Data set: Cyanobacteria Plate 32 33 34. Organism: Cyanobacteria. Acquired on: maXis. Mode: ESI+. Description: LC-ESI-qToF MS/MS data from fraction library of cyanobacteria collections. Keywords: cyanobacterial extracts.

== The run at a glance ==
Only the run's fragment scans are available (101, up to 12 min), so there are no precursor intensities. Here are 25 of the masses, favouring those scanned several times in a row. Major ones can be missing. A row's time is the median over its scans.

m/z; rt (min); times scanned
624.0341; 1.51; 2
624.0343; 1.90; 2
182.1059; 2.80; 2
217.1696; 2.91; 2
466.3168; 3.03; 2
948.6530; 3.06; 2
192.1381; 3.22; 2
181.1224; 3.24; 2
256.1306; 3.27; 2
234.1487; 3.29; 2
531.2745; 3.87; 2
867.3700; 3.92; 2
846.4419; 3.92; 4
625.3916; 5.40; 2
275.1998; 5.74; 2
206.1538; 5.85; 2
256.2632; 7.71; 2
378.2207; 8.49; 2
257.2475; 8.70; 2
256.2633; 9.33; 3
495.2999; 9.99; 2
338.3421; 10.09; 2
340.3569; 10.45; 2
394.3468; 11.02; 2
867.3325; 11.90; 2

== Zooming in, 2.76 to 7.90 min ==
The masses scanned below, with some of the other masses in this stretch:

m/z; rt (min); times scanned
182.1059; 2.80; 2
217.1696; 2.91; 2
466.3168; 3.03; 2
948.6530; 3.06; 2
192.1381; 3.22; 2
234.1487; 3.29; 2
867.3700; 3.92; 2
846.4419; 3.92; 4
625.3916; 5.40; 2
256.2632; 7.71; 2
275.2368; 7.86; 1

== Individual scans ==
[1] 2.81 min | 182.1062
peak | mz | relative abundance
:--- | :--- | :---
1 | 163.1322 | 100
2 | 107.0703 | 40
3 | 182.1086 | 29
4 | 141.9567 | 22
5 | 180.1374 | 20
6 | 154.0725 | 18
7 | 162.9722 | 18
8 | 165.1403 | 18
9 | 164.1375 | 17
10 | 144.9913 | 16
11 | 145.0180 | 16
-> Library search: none. No formula scored well.

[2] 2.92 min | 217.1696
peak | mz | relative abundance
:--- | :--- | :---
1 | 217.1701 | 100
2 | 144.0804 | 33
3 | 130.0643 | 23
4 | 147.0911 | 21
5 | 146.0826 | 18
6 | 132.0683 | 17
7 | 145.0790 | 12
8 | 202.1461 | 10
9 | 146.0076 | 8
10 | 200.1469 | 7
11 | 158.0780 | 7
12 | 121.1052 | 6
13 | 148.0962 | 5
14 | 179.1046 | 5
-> Likely formula C14H20N2 ([M+H]+, ion C14H21N2+). Class: Indoles and derivatives.
Peaks:
130.0643: C9H8N+ (C5H13N lost)
132.0683: C8H8N2+•
144.0804: C10H10N+ (C4H11N lost)
147.0911: C9H11N2+ (C5H10 lost)
202.1461: C13H18N2+•
217.1701: precursor

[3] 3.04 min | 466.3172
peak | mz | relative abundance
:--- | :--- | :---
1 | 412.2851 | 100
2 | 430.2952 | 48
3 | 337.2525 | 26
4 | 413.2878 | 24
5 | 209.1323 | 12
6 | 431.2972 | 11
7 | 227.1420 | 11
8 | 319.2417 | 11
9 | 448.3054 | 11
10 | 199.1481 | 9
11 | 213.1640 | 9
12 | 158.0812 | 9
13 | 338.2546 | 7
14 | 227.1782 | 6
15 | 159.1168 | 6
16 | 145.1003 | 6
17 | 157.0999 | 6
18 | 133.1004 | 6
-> glycocholic acid, C26H43NO6, [M+H]+, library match (level 2). SMILES CC(CCC(=O)NCC(=O)O)C1CCC2C3C(O)CC4CC(O)CCC4(C)C3CC(O)C12C No standard was run, so an isomer is possible. (Lipids and lipid-like molecules / Steroids and steroid derivatives).
Peaks:
158.0812: C7H12NO3+ (*C(C)CCC(=O)NCC(=O)O)
159.1168: C12H15+
199.1481: C15H19+
209.1323: C16H17+
213.1640: C16H21+
227.1420: C16H19O+
227.1782: C17H23+
319.2417: C24H31+
337.2525: C24H33O+
412.2851: C26H38NO3+ (3 H2O lost)
430.2952: C26H40NO4+ (2 H2O lost)
448.3054: C26H42NO5+ (H2O lost)

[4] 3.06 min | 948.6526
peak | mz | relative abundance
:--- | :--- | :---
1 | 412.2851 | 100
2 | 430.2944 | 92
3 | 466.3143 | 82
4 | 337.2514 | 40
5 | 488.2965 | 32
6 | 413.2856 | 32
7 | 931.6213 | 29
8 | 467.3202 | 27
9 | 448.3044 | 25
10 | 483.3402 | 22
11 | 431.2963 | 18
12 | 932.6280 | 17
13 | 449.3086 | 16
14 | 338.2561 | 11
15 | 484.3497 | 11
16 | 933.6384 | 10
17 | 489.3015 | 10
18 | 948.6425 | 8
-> Comes out with scan 3, and together they fit one molecule, C26H43NO6, as [M+H]+ there and [2M+NH4]+ here. Tentatively glycocholic acid, CC(CCC(=O)NCC(=O)O)C1CCC2C3C(O)CC4CC(O)CCC4(C)C3CC(O)C12C or a related isomer (C26H43NO6, [2M+NH4]+). Class: Steroids and steroid derivatives. This ion alone may not settle the call.
Peaks:
337.2514: C24H33O+
412.2851: C26H38NO3+
430.2944: C26H40NO4+
449.3086: C23H45O8+
484.3497: C23H50NO9+
931.6213: C52H87N2O12+ (NH3 lost)
932.6280: C52H88N2O12+•
948.6425: precursor

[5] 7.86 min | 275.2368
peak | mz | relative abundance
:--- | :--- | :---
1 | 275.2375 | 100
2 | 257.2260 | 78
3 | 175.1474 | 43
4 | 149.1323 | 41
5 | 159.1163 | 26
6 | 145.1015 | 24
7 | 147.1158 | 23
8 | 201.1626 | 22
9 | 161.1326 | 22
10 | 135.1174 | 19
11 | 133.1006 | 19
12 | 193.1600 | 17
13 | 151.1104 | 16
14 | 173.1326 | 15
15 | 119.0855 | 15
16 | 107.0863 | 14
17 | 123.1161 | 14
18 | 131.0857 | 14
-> The ion is C19H31O+.
Peaks:
107.0863: C8H11+
119.0855: C9H11+
123.1161: C9H15+
131.0857: C10H11+
133.1006: C10H13+
135.1174: C10H15+
145.1015: C11H13+
147.1158: C11H15+
149.1323: C11H17+
159.1163: C12H15+
161.1326: C12H17+
173.1326: C13H17+
175.1474: C13H19+
201.1626: C15H21+ (C4H10O lost)
257.2260: C19H29+ (H2O lost)
275.2375: precursor

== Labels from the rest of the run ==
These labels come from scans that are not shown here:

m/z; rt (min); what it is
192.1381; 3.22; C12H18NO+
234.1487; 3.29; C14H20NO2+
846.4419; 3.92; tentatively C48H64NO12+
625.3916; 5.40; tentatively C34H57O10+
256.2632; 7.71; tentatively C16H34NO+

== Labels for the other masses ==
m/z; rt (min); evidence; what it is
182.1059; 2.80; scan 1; unknown
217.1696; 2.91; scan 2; probably C14H20N2 [M+H]+
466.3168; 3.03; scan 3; putatively glycocholic acid, C26H43NO6 [M+H]+
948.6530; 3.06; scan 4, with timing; probably [2M+NH4]+ of the molecule that gives 466.3168 (putatively glycocholic acid)
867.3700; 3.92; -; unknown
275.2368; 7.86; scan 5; C19H31O+

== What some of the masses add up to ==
- At 3.03 min, 2 masses probably come from one molecule, putatively glycocholic acid (C26H43NO6): 466.3168 [M+H]+ and 948.6530 [2M+NH4]+.